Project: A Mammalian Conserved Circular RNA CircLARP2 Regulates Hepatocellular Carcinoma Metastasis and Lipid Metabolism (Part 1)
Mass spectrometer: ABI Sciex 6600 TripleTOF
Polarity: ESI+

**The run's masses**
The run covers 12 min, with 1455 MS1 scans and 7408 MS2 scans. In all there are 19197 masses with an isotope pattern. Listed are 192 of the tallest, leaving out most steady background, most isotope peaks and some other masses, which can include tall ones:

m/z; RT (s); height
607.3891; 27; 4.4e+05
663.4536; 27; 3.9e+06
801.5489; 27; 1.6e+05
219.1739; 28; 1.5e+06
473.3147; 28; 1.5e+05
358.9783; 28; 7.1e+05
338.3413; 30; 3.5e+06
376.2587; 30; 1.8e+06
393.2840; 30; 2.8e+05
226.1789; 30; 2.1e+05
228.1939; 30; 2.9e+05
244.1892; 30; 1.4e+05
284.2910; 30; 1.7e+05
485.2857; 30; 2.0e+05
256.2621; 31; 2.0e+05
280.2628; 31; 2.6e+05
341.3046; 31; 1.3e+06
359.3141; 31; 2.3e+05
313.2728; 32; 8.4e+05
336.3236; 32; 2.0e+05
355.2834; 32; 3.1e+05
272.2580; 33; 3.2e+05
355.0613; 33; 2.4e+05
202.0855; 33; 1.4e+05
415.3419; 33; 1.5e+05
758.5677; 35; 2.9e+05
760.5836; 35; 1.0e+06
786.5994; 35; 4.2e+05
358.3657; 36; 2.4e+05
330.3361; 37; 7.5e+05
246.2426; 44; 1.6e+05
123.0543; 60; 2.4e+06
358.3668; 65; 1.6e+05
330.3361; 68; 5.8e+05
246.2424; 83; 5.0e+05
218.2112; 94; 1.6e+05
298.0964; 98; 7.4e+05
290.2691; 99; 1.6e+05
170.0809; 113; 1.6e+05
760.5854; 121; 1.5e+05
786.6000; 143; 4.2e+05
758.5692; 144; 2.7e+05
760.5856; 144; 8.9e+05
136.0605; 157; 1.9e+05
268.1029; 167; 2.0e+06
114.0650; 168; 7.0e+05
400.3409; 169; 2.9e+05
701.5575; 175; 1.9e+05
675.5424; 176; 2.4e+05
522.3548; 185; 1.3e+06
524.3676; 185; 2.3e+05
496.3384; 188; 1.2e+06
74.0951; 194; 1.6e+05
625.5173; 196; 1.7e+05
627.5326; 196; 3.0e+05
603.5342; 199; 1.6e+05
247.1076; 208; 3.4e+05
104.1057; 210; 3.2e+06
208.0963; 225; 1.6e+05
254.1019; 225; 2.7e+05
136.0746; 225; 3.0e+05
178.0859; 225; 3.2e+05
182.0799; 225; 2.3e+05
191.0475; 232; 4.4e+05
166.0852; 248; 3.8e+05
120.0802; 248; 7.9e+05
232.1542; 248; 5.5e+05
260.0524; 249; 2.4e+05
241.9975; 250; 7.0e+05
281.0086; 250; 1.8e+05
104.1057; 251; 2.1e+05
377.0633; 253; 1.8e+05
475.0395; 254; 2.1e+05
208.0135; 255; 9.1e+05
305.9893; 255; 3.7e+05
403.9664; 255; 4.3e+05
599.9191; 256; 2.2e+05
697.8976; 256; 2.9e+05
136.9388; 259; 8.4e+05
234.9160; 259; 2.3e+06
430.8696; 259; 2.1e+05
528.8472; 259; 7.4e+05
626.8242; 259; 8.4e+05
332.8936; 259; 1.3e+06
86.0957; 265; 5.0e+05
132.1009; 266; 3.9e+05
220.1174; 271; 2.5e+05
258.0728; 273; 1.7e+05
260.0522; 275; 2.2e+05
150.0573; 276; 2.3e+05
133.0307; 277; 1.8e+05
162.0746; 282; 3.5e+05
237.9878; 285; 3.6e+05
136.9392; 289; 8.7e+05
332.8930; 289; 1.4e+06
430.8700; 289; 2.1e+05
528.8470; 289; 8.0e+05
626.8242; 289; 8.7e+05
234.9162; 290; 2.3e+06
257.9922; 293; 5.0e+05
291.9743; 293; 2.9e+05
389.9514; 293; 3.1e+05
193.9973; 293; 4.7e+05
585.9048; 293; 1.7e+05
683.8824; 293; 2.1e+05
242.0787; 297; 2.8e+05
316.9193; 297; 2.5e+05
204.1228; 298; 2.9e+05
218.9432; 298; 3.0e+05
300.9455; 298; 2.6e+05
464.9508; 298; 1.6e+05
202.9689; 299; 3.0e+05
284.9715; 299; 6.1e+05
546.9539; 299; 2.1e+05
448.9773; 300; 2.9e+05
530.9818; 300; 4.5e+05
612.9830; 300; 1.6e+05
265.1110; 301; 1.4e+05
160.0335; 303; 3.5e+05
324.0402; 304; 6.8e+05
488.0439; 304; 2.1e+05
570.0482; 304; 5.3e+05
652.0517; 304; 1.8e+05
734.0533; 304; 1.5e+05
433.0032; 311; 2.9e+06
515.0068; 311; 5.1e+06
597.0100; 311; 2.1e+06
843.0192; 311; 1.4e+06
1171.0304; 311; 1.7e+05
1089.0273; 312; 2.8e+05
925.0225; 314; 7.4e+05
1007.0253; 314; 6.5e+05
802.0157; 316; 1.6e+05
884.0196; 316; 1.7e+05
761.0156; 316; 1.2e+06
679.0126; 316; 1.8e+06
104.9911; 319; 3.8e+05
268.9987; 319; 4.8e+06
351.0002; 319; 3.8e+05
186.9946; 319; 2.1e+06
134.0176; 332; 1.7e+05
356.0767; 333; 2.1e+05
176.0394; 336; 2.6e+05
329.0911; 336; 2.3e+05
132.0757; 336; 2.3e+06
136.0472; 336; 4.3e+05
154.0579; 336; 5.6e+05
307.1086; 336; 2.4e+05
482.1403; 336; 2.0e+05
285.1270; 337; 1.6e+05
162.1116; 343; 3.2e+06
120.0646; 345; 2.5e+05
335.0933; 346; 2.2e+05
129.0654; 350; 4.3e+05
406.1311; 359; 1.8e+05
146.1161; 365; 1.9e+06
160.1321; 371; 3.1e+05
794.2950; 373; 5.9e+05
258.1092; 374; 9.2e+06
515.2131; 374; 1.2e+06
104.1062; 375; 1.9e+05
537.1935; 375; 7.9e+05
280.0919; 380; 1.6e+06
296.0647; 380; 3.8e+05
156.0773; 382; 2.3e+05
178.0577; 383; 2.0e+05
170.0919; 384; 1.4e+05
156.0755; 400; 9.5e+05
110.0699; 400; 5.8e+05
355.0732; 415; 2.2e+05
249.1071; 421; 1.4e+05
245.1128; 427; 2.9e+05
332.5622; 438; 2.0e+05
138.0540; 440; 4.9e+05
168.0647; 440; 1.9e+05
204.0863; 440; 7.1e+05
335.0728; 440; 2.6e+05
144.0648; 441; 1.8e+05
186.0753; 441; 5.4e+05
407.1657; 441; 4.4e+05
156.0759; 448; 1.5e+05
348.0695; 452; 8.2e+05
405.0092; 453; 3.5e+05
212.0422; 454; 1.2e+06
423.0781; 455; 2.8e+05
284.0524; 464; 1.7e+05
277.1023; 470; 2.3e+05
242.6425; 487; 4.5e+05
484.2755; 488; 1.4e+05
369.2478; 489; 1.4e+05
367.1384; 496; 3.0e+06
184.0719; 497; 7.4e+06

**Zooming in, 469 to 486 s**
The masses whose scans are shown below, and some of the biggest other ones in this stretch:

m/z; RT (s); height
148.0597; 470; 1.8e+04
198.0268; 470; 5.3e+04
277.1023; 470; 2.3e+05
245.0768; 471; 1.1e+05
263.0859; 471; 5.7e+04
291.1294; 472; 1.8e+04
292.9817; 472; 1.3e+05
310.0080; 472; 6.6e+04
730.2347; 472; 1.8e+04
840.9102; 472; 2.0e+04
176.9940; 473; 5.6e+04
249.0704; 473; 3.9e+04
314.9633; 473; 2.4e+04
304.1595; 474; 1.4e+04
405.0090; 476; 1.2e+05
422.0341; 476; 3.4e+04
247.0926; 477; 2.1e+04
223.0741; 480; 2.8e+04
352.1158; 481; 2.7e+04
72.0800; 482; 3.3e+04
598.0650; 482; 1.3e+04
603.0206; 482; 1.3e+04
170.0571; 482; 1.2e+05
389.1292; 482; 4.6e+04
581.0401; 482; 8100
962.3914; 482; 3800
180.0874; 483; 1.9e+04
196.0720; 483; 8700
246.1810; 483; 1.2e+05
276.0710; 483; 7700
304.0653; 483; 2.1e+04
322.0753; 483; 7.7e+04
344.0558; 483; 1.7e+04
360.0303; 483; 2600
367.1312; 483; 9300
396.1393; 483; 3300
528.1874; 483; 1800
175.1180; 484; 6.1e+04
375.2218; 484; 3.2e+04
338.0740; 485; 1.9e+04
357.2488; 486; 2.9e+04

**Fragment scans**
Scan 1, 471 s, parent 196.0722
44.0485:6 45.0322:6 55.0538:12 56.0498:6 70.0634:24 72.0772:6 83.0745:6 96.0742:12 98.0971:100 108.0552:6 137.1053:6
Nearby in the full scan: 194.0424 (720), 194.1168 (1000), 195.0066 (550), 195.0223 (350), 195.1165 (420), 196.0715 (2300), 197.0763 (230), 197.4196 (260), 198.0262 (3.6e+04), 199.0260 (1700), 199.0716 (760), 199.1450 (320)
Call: C6H15NO4P+; most likely C6H14NO4P as [M+H]+. No structure assigned. (p = 0.77).
Peaks: 98.0971 C6H12N+ loss of H3PO4; 56.0498 C3H6N+; 55.0538 C4H7+; 45.0322 C2H5O+; 44.0485 C2H6N+

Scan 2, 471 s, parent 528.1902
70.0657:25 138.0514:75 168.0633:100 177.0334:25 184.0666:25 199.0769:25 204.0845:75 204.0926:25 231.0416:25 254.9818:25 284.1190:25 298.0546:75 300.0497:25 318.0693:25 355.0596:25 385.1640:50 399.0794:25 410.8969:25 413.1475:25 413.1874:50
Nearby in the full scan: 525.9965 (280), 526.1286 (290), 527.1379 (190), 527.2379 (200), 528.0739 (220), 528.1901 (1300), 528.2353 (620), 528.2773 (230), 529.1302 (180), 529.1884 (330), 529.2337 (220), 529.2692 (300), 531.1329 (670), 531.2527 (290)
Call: Best ion formula, uncertain: C20H34NO15+. A better scan would help confirm this. (p = 0.78) The spectrum may be mixed.
Ranked candidates for C20H35NO16 [M+H-H2O]+: 0.12 alpha-Man-(1->3)-Man-(1->4)-GlcNAc, CC(=O)NC1C(O)OC(CO)C(OC2OC(CO)C(O)C(OC3OC(CO)C(O)C(O)C3O)C2O)C1O; 0.04 alpha-Manp-(1->6)-Manp-(1->4)-GlcpNAc, CC(=O)NC1C(O)OC(CO)C(OC2OC(COC3OC(CO)C(O)C(O)C3O)C(O)C(O)C2O)C1O; 0.84 other
Peaks: 399.0794 C13H19O14+; 204.0845 C8H14NO5+; 70.0657 C4H8N+

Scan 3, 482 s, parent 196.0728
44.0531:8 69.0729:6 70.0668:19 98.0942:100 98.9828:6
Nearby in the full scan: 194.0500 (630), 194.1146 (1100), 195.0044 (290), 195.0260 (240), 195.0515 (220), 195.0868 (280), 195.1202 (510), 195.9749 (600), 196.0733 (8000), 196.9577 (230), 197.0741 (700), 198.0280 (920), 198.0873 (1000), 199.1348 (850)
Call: Best ion formula, uncertain: C6H15NO4P+. This spectrum alone may not be enough to confirm it.

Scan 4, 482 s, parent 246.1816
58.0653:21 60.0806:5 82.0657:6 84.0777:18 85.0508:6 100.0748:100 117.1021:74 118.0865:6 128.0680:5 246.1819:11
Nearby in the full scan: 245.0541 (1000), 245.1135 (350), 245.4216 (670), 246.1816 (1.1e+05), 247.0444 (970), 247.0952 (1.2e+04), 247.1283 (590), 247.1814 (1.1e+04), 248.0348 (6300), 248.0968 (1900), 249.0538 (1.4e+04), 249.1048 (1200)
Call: Composition C11H24N3O3+; not identified further. (p = 1.00). Likely class: Carboxylic acids and derivatives.
Ranked candidates for C11H24N3O3 [M]+: 0.22 C[N+](C)(C)CC(=O)NCCCCC(N)C(=O)O; 0.12 C[N+](C)(C)CC(=O)NC(CCCCN)C(=O)O (in silico); 0.66 other
Peaks: 246.1819 precursor; 118.0865 C5H12NO2+; 117.1021 C5H13N2O+; 100.0748 C5H10NO+; 82.0657 C5H8N+; 60.0806 C3H10N+; 58.0653 C3H8N+

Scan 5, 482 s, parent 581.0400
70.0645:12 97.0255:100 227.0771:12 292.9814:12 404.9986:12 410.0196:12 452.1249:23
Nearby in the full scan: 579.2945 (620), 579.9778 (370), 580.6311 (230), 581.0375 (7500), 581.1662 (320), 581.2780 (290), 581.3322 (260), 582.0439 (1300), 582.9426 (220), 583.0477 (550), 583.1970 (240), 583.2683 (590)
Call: Best ion formula, uncertain: C15H23N2O18P2+. A better scan would help confirm this. Much of the strong signal is not assigned to this ion.

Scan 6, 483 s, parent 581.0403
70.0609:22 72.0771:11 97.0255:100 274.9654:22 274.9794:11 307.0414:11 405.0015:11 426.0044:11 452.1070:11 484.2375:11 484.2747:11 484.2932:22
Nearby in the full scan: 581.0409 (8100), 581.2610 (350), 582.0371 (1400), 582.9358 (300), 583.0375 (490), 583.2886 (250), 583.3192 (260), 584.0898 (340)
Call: Composition C15H23N2O18P2+; not identified further. Much of the strong signal is not assigned to this ion.

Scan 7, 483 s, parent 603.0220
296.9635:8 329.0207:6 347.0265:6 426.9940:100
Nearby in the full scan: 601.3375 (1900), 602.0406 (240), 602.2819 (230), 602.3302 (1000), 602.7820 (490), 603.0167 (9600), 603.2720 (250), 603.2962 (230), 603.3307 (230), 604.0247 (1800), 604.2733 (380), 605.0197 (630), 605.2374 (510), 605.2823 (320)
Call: Elutes with scan 5, and together they fit one molecule, C15H22N2O18P2, as [M+H]+ there and [M+Na]+ here. [M+Na]+ of C15H22N2O18P2; a weak lead is Uridine 5'-diphosphoglucuronic acid, O=C(O)C1OC(OP(=O)(O)OP(=O)(O)OCC2OC(n3ccc(=O)[nH]c3=O)C(O)C2O)C(O)C(O)C1O or something close to it. This ion alone may not settle the call. (p = 0.53)

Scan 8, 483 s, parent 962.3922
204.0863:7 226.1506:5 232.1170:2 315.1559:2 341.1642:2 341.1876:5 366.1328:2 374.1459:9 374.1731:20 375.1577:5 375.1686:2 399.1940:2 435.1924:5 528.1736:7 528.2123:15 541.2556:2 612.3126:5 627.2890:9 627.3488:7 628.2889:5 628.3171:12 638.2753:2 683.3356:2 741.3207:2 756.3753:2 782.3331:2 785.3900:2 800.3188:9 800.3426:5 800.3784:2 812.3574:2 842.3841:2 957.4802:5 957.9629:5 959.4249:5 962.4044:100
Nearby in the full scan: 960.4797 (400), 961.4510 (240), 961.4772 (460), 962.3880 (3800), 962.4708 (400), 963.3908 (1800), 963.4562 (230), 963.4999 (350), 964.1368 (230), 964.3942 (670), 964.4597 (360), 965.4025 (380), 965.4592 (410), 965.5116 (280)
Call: Losses from the precursor: C6H10O5 to 800.3426, C6H12O6 to 782.3331.

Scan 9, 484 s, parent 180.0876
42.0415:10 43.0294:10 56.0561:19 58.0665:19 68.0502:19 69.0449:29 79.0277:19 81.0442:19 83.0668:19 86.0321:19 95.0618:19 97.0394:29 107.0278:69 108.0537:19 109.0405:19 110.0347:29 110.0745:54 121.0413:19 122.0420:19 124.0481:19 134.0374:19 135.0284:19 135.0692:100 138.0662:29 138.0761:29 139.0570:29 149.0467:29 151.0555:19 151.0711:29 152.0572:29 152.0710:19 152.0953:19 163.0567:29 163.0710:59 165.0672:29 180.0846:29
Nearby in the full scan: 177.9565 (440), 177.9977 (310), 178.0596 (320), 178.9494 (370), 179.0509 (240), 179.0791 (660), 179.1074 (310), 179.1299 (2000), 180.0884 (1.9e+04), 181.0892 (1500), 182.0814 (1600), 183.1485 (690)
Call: Best ion formula, uncertain: C7H10N5O+. Much of the strong signal is not assigned to this ion.

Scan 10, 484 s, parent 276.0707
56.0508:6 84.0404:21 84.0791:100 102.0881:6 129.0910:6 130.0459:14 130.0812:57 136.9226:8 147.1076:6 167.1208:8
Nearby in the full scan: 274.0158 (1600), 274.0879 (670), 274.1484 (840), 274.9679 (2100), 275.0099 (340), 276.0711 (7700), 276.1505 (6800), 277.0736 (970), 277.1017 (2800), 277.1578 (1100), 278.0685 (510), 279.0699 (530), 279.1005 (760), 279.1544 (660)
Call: Best ion formula, uncertain: C10H14NO8+. This ion alone may not settle the call.

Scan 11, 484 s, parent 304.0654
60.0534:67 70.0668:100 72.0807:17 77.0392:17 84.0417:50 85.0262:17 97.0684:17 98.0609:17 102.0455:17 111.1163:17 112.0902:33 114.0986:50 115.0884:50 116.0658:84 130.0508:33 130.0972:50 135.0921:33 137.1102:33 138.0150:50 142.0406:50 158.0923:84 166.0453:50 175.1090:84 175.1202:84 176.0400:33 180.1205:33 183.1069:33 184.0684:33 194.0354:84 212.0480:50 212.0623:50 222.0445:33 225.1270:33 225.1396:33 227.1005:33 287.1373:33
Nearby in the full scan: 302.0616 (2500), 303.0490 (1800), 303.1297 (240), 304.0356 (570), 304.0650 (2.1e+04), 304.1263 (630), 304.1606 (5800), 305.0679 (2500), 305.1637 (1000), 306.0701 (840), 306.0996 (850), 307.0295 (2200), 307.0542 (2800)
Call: Composition C11H14NO9+; not identified further. This ion alone may not settle the call. Much of the strong signal is not assigned to this ion.

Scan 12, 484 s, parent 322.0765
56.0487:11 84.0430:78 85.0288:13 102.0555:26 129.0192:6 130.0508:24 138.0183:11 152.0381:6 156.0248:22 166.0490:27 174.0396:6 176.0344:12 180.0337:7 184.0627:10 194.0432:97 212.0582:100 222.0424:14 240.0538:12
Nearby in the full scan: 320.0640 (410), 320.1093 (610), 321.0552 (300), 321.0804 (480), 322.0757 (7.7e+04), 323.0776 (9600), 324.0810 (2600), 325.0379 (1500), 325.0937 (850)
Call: C11H16NO10+; most likely C11H15NO10 as [M+H]+. No structure assigned. (p = 0.99). Likely class: Carboxylic acids and derivatives.
Peaks: 194.0432 C9H8NO4+; 176.0344 C9H6NO3+; 174.0396 C6H8NO5+; 166.0490 C8H8NO3+; 138.0183 C6H4NO3+; 130.0508 C5H8NO3+; 129.0192 C5H5O4+; 102.0555 C4H8NO2+; 85.0288 C4H5O2+; 84.0430 C4H6NO+; 56.0487 C3H6N+

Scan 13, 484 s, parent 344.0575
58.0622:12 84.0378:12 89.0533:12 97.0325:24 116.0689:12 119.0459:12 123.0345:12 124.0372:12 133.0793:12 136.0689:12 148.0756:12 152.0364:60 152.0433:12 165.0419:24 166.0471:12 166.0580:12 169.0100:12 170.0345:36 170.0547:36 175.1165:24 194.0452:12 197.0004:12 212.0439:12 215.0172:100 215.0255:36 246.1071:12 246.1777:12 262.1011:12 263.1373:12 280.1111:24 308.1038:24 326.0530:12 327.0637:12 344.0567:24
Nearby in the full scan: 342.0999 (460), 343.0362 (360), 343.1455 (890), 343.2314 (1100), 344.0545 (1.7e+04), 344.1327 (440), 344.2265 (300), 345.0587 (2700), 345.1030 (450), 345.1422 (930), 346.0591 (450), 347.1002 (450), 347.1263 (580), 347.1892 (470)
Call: Appears at about the same time as scan 12, and the two masses fit one molecule, C11H15NO10, as [M+H]+ there and [M+Na]+ here. The ion is then C11H15NNaO10+.

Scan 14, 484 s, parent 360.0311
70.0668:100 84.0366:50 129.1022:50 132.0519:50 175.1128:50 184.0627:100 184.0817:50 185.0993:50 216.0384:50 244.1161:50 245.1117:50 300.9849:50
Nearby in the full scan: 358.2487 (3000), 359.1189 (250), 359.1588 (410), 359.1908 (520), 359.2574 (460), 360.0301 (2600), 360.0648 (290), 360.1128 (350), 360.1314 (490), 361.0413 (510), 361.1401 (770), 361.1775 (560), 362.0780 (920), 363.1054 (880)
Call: Appears at about the same time as scan 12, and the two masses fit one molecule, C11H15NO10, as [M+H]+ there and [M+K]+ here. So this ion is probably C11H15KNO10+.

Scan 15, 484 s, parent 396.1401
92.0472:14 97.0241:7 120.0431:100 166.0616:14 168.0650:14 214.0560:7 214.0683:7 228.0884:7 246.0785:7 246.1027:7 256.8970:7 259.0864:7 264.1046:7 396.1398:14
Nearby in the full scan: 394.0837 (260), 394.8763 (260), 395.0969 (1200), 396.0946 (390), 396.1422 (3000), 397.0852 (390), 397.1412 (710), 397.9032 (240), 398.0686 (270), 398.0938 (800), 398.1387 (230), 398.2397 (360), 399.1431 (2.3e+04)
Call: No confident match or formula.

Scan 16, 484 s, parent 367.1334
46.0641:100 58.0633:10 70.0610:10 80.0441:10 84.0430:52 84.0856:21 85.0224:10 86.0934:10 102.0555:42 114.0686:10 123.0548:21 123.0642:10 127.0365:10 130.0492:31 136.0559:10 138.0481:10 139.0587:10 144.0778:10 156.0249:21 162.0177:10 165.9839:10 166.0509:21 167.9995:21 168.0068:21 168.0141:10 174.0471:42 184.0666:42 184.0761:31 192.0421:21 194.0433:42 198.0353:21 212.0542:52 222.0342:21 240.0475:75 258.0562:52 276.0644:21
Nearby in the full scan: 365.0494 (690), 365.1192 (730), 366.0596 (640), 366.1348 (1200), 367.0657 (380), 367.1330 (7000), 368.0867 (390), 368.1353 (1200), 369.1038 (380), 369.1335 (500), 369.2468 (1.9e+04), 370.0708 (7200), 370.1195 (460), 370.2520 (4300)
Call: By mass alone: 102.0555 C4H8NO2+, 46.0641 C2H8N+.

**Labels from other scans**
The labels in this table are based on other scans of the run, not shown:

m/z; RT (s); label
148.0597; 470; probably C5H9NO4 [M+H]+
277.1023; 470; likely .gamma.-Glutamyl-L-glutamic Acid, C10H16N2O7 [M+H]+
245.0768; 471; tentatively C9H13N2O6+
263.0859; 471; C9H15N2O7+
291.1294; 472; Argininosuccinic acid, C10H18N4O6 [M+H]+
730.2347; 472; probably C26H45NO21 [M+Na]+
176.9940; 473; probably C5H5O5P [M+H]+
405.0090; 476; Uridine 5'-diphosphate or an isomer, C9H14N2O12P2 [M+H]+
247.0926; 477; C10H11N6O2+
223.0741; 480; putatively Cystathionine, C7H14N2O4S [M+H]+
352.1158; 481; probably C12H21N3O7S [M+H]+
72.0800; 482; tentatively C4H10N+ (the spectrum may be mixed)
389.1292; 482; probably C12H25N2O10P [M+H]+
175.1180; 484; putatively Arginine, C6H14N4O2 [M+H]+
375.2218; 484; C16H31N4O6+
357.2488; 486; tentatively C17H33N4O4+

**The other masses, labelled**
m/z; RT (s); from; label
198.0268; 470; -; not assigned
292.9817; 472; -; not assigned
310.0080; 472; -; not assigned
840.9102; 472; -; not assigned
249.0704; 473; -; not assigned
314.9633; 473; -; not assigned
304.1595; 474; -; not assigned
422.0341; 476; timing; probably [M+NH4]+ of the molecule that gives 405.0090 (Uridine 5'-diphosphate or an isomer)
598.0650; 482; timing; probably [M+NH4]+ of the molecule that gives 603.0206 (tentatively Uridine 5'-diphosphoglucuronic acid or an isomer)
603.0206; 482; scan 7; tentatively Uridine 5'-diphosphoglucuronic acid or an isomer, C15H22N2O18P2 [M+Na]+
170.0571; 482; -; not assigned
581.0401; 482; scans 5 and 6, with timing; probably [M+H]+ of the molecule that gives 603.0206 (tentatively Uridine 5'-diphosphoglucuronic acid or an isomer)
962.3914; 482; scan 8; not assigned
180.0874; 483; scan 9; tentatively C7H10N5O+ (the spectrum may be mixed)
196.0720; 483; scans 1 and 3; probably C6H14NO4P [M+H]+
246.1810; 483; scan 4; C11H24N3O3+
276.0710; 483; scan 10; tentatively C10H14NO8+
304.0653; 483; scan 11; probably C11H14NO9+ (the spectrum may be mixed)
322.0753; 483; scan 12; probably C11H15NO10 [M+H]+
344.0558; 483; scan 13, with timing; probably [M+Na]+ of the molecule that gives 322.0753 (C11H15NO10)
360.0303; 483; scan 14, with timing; probably [M+K]+ of the molecule that gives 322.0753 (C11H15NO10)
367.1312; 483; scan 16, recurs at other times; not assigned (perhaps background, or a peak's tail)
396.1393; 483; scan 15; not assigned
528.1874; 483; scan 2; tentatively C20H34NO15+ (the spectrum may be mixed)
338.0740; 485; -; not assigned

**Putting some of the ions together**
- At 476 s, 2 masses probably come from one molecule, Uridine 5'-diphosphate or an isomer (C9H14N2O12P2): 405.0090 [M+H]+ and 422.0341 [M+NH4]+.
- At 482 s, 3 masses probably come from one molecule, tentatively Uridine 5'-diphosphoglucuronic acid or an isomer (C15H22N2O18P2): 603.0206 [M+Na]+, 581.0401 [M+H]+ and 598.0650 [M+NH4]+.
- At 483 s, 3 masses probably come from one molecule, C11H15NO10: 322.0753 [M+H]+, 344.0558 [M+Na]+ and 360.0303 [M+K]+.